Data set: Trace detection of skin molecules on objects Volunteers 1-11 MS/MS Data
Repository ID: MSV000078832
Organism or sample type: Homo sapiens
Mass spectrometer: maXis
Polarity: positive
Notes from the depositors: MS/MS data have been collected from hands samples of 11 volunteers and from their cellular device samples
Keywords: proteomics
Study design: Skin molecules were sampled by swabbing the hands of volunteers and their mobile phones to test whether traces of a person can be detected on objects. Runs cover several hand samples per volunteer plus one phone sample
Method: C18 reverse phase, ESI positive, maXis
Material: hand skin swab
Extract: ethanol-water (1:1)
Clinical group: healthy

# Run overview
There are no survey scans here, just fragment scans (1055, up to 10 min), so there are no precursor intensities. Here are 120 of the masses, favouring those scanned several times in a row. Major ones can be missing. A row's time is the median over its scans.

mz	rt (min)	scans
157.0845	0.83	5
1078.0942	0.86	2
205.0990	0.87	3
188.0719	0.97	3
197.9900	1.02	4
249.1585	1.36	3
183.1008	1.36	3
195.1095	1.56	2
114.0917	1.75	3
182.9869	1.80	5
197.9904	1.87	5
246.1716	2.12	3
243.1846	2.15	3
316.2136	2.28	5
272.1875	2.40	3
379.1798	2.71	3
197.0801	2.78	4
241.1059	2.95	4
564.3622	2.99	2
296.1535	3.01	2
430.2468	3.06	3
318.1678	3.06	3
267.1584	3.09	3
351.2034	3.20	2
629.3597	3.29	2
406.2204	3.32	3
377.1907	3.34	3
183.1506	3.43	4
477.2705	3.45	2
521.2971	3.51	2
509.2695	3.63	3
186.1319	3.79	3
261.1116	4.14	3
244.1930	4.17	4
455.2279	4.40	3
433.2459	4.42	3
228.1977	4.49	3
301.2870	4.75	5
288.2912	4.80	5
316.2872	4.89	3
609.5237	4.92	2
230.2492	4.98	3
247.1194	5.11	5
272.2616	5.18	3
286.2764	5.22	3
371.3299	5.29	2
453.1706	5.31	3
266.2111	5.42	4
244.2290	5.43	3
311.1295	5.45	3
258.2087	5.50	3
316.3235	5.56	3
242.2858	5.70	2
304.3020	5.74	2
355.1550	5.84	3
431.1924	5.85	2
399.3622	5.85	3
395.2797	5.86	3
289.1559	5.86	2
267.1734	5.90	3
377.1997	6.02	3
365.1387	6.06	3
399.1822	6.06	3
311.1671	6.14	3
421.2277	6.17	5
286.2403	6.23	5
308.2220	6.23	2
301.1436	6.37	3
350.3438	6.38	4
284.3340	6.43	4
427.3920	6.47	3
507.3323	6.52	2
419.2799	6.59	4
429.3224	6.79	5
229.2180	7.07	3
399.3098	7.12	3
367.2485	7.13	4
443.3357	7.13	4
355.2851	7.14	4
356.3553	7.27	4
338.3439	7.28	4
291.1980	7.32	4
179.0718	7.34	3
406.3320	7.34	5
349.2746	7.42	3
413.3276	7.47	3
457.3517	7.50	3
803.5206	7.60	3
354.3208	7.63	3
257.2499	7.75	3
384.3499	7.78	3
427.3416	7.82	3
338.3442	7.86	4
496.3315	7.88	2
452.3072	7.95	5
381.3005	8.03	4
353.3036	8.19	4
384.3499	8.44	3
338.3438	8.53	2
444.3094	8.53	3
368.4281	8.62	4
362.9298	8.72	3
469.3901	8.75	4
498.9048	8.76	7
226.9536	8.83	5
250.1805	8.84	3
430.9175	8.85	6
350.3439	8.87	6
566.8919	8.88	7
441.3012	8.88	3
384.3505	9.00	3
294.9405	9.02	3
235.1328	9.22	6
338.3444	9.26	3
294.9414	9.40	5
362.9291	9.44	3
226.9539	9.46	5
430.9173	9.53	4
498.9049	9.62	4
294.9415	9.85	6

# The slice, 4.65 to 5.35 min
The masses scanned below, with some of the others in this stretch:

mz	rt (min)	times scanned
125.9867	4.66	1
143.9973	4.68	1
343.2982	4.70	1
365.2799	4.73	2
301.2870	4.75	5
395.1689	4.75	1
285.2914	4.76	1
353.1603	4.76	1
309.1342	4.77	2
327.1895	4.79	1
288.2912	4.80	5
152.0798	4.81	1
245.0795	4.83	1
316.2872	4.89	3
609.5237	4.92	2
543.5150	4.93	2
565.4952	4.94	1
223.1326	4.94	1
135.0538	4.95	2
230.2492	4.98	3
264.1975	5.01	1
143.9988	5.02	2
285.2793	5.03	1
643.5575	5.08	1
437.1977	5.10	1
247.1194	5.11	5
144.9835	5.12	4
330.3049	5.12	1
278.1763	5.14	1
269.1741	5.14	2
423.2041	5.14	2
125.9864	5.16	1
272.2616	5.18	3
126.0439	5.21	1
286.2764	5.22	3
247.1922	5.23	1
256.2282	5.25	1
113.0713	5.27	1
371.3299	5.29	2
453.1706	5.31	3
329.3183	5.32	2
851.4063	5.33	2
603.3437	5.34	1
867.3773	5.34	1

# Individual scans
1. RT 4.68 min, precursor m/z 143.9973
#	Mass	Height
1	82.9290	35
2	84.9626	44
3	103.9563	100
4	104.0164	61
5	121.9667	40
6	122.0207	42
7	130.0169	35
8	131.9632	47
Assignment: Reads as inorganic or metal-containing ion. This scan alone may not settle the call. (p = 0.59)

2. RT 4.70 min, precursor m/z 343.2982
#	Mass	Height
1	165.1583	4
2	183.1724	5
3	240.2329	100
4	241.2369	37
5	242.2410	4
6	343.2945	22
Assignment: Ion formula C19H39N2O3+; adduct and structure open. This scan alone may not settle the call. (p = 0.95).
Peaks: 343.2945 C19H39N2O3+ precursor; 240.2329 C15H30NO+ loss of C4H9NO2

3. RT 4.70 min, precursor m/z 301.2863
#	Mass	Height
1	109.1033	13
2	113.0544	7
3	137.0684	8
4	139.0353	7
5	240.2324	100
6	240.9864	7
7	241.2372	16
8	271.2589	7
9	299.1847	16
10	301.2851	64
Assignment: Likely formula C17H36N2O2 ([M+H]+, ion C17H37N2O2+). (p = 0.81).
Peaks: 301.2851 C17H37N2O2+ precursor; 240.2324 C15H30NO+ loss of C2H7NO

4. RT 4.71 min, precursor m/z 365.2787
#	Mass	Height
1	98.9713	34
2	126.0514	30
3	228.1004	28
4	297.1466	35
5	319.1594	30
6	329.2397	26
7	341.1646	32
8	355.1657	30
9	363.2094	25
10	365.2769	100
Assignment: Tentative composition C19H38N2NaO3+. This scan alone may not settle the call. Much of the strong signal is not assigned to this ion.

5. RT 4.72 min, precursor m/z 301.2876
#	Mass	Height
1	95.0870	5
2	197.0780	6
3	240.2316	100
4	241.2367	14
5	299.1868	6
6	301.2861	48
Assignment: Likely formula C17H36N2O2 ([M+H]+, ion C17H37N2O2+). This scan alone may not settle the call. (p = 0.83).
Peaks: 301.2861 C17H37N2O2+ precursor; 240.2316 C15H30NO+ loss of C2H7NO
Ranked candidates: lauramidopropyl dimethylamine oxide, CCCCCCCCCCCC(=O)NCCC[N+](C)(C)[O-] as [M+H]+: 0.24; N-[3-(2-hydroxyethylamino)propyl]dodecanamide, CCCCCCCCCCCC(=O)NCCCNCCO as [M+H]+: 0.05; 3-(dodecanoylamino)propyl-hydroxy-dimethylazanium, CCCCCCCCCCCC(=O)NCCC[N+](C)(C)O as [M]+: 0.05; N-[2-(2-hydroxyethylamino)ethyl]tridecanamide, CCCCCCCCCCCCC(=O)NCCNCCO as [M+H]+: 0.04; N-[3-(2-aminoethoxy)propyl]dodecanamide, CCCCCCCCCCCC(=O)NCCCOCCN as [M+H]+: 0.04; not listed: 0.58

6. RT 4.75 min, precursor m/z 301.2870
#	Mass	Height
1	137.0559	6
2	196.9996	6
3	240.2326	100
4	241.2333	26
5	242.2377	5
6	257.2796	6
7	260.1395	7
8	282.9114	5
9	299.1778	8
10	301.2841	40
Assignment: Likely formula C17H36N2O2 ([M+H]+, ion C17H37N2O2+). This scan alone may not settle the call. (p = 0.83).
Peaks: 301.2841 C17H37N2O2+ precursor; 240.2326 C15H30NO+ loss of C2H7NO
Ranked candidates: lauramidopropyl dimethylamine oxide, CCCCCCCCCCCC(=O)NCCC[N+](C)(C)[O-] as [M+H]+: 0.24; N-[3-(2-hydroxyethylamino)propyl]dodecanamide, CCCCCCCCCCCC(=O)NCCCNCCO as [M+H]+: 0.05; 3-(dodecanoylamino)propyl-hydroxy-dimethylazanium, CCCCCCCCCCCC(=O)NCCC[N+](C)(C)O as [M]+: 0.05; N-[2-(2-hydroxyethylamino)ethyl]tridecanamide, CCCCCCCCCCCCC(=O)NCCNCCO as [M+H]+: 0.04; N-[3-(2-aminoethoxy)propyl]dodecanamide, CCCCCCCCCCCC(=O)NCCCOCCN as [M+H]+: 0.04; not listed: 0.58

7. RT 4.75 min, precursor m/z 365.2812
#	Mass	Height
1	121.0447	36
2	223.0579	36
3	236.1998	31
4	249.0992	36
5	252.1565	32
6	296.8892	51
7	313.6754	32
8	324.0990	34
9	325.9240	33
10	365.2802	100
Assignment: Tentative composition C19H38N2NaO3+. This scan alone may not settle the call. Much of the strong signal is not assigned to this ion.

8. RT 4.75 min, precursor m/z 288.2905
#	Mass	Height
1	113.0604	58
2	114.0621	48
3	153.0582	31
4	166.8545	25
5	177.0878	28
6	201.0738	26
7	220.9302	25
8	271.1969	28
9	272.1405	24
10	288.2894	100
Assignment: Tentative composition C17H38NO2+. This scan alone may not settle the call. Much of the strong signal is not assigned to this ion.

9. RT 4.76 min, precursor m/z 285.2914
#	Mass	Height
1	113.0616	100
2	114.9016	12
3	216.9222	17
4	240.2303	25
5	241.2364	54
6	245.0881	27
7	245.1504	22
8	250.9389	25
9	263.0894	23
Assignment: Tentative composition C17H37N2O+. This scan alone may not settle the call. Much of the strong signal is not assigned to this ion.

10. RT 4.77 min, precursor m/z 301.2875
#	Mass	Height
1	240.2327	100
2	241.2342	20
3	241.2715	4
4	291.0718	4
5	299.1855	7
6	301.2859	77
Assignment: Tentative composition C17H37N2O2+. (p = 0.59).
Peaks: 301.2859 C17H37N2O2+ precursor; 240.2327 C15H30NO+ loss of C2H7NO

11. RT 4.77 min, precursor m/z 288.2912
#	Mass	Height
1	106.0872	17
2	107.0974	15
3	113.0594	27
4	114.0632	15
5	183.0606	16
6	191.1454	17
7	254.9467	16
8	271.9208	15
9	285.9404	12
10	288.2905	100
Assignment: Tentative composition C17H38NO2+. This scan alone may not settle the call.

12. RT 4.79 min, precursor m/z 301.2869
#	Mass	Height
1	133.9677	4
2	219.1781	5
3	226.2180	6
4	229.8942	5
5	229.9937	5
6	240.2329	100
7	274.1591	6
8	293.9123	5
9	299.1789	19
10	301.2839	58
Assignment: Tentative composition C17H37N2O2+. (p = 0.59).
Peaks: 301.2839 C17H37N2O2+ precursor; 240.2329 C15H30NO+ loss of C2H7NO; 226.2180 C14H28NO+ loss of C3H9NO
Ranked candidates for C17H36N2O2 [M+H]+: lauramidopropyl dimethylamine oxide, CCCCCCCCCCCC(=O)NCCC[N+](C)(C)[O-]: 0.38; not listed: 0.62

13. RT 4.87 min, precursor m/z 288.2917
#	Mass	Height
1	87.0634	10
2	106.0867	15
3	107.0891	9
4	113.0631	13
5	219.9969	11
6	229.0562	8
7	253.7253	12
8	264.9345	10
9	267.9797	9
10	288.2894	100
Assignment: Ion formula C17H38NO2+; adduct and structure open.

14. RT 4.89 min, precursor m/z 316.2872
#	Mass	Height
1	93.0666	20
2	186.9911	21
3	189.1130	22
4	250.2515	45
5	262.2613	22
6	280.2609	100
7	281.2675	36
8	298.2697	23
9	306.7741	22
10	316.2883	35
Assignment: Ion formula C18H38NO3+; adduct and structure open. Much of the strong signal is not assigned to this ion.

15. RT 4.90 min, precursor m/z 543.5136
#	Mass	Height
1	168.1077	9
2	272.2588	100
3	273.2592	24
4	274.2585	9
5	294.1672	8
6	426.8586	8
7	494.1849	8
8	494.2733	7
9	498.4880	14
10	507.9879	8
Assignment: Tentative composition C32H67N2O4+. (p = 0.68).
Peaks: 498.4880 C31H64NO3+ loss of CH3NO; 272.2588 C16H34NO2+

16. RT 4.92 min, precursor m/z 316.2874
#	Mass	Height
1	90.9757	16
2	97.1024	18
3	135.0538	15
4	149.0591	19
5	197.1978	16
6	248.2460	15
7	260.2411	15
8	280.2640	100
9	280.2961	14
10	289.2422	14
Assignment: Ion formula C18H38NO3+; adduct and structure open. Much of the strong signal is not assigned to this ion.

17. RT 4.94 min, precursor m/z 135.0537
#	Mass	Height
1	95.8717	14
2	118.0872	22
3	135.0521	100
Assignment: Tentative composition C5H8N2NaO+. This ion alone may not settle the call.

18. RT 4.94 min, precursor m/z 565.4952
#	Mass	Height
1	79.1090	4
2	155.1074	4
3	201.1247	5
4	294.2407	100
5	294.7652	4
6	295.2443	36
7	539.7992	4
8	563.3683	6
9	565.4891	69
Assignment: Tentative composition C32H66N2NaO4+. This ion alone may not settle the call. (p = 0.69).
Peaks: 565.4891 C32H66N2NaO4+ precursor; 155.1074 C9H15O2+

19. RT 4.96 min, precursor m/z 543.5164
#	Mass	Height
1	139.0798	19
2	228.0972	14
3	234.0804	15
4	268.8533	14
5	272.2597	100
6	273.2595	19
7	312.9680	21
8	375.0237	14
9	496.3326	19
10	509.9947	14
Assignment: Tentative composition C32H67N2O4+. This scan alone may not settle the call. Much of the strong signal is not assigned to this ion.

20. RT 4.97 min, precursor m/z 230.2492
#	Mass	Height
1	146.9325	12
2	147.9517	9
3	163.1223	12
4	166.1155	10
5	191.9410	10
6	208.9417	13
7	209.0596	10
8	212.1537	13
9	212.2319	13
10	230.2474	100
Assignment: Tentative composition C14H32NO+. This scan alone may not settle the call.

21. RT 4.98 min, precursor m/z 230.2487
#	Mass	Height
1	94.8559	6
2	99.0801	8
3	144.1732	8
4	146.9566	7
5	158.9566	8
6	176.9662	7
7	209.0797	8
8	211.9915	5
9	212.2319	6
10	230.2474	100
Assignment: Tentative composition C14H32NO+. This scan alone may not settle the call.

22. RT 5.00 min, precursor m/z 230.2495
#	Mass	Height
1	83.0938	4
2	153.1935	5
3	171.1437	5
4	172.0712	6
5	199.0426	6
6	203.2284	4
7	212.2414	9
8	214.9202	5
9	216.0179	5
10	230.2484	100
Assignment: Tentative composition C14H32NO+. This scan alone may not settle the call.

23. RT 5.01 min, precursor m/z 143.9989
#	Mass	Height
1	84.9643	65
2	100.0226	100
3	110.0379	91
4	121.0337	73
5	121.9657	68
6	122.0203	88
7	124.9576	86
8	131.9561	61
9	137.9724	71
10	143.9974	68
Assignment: Reads as inorganic or metal-containing ion. This scan alone may not settle the call. (p = 0.61)

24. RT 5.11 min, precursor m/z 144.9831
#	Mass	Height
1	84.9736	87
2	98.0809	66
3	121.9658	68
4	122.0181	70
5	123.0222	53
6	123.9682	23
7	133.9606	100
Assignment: Probably not a sample metabolite as such: iron adduct ion, FeC3H7NO2+. This scan alone may not settle the call. (p = 0.91)

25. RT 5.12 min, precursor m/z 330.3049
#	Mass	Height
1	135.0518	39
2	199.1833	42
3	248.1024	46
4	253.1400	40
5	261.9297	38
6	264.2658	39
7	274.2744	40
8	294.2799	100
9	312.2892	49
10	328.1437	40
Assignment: Tentative composition C19H40NO3+. This scan alone may not settle the call. Much of the strong signal is not assigned to this ion.

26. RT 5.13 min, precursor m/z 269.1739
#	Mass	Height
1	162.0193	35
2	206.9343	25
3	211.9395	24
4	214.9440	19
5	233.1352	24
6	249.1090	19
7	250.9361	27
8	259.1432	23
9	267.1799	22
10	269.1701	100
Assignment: Tentative composition C13H26NaO4+. This ion alone may not settle the call. Much of the strong signal is not assigned to this ion.

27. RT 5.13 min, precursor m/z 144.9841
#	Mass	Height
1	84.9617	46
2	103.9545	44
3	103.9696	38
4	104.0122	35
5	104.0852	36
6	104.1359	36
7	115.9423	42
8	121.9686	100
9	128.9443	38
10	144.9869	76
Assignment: Probably not a sample metabolite as such: iron adduct ion, FeC3H7NO2+. This scan alone may not settle the call. (p = 0.90)

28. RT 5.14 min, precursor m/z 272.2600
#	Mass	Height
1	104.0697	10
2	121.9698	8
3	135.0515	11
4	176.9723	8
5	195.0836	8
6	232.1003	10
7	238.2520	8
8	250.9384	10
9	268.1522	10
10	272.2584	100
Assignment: Tentative composition C16H34NO2+.

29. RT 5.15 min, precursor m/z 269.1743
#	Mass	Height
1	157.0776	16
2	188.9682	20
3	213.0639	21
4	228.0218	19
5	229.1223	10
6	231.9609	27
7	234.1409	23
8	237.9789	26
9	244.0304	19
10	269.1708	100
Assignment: Ion formula C13H26NaO4+; adduct and structure open. This ion alone may not settle the call.

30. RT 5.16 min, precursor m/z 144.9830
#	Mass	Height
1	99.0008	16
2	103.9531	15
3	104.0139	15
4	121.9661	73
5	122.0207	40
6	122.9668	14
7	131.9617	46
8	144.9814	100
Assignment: Probably not a sample metabolite as such: iron adduct ion, FeC3H7NO2+. This scan alone may not settle the call. (p = 0.91)

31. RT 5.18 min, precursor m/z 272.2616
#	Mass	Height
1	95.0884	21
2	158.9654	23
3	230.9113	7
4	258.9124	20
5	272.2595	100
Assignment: Tentative composition C16H34NO2+.

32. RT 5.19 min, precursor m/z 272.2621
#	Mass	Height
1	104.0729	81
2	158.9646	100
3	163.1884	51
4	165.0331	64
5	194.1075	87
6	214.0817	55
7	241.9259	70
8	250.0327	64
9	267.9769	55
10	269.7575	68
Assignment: Ion formula C16H34NO2+; adduct and structure open. This scan alone may not settle the call. Much of the strong signal is not assigned to this ion.

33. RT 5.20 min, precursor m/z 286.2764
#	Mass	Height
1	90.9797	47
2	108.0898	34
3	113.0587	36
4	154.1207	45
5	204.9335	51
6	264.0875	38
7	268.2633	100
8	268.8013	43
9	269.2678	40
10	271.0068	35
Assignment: Tentative composition C17H36NO2+.

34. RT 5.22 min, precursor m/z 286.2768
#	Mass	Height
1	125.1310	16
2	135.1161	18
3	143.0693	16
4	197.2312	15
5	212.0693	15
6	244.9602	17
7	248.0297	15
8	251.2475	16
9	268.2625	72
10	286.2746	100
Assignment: Ion formula C17H36NO2+; adduct and structure open. Much of the strong signal is not assigned to this ion.

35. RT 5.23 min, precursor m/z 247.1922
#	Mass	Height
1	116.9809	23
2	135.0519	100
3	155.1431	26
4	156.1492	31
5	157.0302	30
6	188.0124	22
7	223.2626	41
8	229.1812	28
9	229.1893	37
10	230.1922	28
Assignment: Tentative composition C13H27O4+. Much of the strong signal is not assigned to this ion.

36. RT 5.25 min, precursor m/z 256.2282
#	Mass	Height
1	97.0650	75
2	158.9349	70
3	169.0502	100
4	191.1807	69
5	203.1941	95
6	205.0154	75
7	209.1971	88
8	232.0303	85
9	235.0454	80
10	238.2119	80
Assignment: No confident formula. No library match.

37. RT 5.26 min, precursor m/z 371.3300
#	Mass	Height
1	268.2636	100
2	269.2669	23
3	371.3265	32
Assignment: Tentative composition C21H43N2O3+. (p = 0.59).
Peaks: 371.3265 C21H43N2O3+ precursor; 268.2636 C17H34NO+ loss of C4H9NO2

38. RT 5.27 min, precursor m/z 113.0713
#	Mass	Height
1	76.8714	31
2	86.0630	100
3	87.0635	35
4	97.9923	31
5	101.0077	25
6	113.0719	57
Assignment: Tentative composition C5H9N2O+. This scan alone may not settle the call. Much of the strong signal is not assigned to this ion.

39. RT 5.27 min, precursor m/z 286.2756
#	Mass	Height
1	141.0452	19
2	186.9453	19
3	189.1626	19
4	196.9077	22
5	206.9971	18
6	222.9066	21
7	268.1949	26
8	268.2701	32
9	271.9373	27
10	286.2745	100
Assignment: Ion formula C17H36NO2+; adduct and structure open. This scan alone may not settle the call. Much of the strong signal is not assigned to this ion.

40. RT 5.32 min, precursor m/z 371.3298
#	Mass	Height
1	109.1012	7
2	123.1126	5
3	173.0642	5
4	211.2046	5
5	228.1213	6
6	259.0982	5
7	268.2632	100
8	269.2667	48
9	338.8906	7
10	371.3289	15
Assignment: Ion formula C21H43N2O3+; adduct and structure open. This scan alone may not settle the call. (p = 0.96).
Peaks: 371.3289 C21H43N2O3+ precursor; 268.2632 C17H34NO+ loss of C4H9NO2; 211.2046 C14H27O+ loss of C7H16N2O2; 109.1012 C8H13+

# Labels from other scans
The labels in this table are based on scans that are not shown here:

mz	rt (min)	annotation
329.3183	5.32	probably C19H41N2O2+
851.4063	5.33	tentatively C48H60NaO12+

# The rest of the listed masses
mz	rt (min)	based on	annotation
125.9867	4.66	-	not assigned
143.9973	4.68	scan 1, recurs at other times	probably an inorganic or metal-containing ion (perhaps background, or a peak's tail)
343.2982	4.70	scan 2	probably C19H39N2O3+
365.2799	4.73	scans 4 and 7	tentatively C19H38N2NaO3+ (the spectrum may be mixed)
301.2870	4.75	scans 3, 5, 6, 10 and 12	probably C17H36N2O2 [M+H]+
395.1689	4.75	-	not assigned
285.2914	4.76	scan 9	tentatively C17H37N2O+ (the spectrum may be mixed)
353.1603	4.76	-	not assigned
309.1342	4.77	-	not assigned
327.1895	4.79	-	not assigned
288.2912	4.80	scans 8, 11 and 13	tentatively C17H38NO2+ (the spectrum may be mixed)
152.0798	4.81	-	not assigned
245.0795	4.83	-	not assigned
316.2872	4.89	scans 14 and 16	probably C18H38NO3+ (the spectrum may be mixed)
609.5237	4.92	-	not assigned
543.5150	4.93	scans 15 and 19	tentatively C32H67N2O4+
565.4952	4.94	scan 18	tentatively C32H66N2NaO4+
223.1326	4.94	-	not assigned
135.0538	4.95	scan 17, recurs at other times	tentatively C5H8N2NaO+ (perhaps background, or a peak's tail)
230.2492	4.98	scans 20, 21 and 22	tentatively C14H32NO+
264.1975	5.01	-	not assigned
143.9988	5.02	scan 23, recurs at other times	probably an inorganic or metal-containing ion (perhaps background, or a peak's tail)
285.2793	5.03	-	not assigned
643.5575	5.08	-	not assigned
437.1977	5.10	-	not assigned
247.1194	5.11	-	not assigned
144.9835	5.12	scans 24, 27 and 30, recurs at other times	probably an iron adduct ion (perhaps background, or a peak's tail)
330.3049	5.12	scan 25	tentatively C19H40NO3+ (the spectrum may be mixed)
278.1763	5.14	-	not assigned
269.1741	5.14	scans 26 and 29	tentatively C13H26NaO4+ (the spectrum may be mixed)
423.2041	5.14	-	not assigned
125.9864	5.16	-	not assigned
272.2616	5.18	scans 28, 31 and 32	tentatively C16H34NO2+
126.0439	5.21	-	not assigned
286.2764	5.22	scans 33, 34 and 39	tentatively C17H36NO2+
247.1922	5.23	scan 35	tentatively C13H27O4+ (the spectrum may be mixed)
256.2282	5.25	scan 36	not assigned
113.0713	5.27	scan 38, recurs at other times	tentatively C5H9N2O+ (the spectrum may be mixed) (perhaps background, or a peak's tail)
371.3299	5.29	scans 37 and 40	tentatively C21H43N2O3+
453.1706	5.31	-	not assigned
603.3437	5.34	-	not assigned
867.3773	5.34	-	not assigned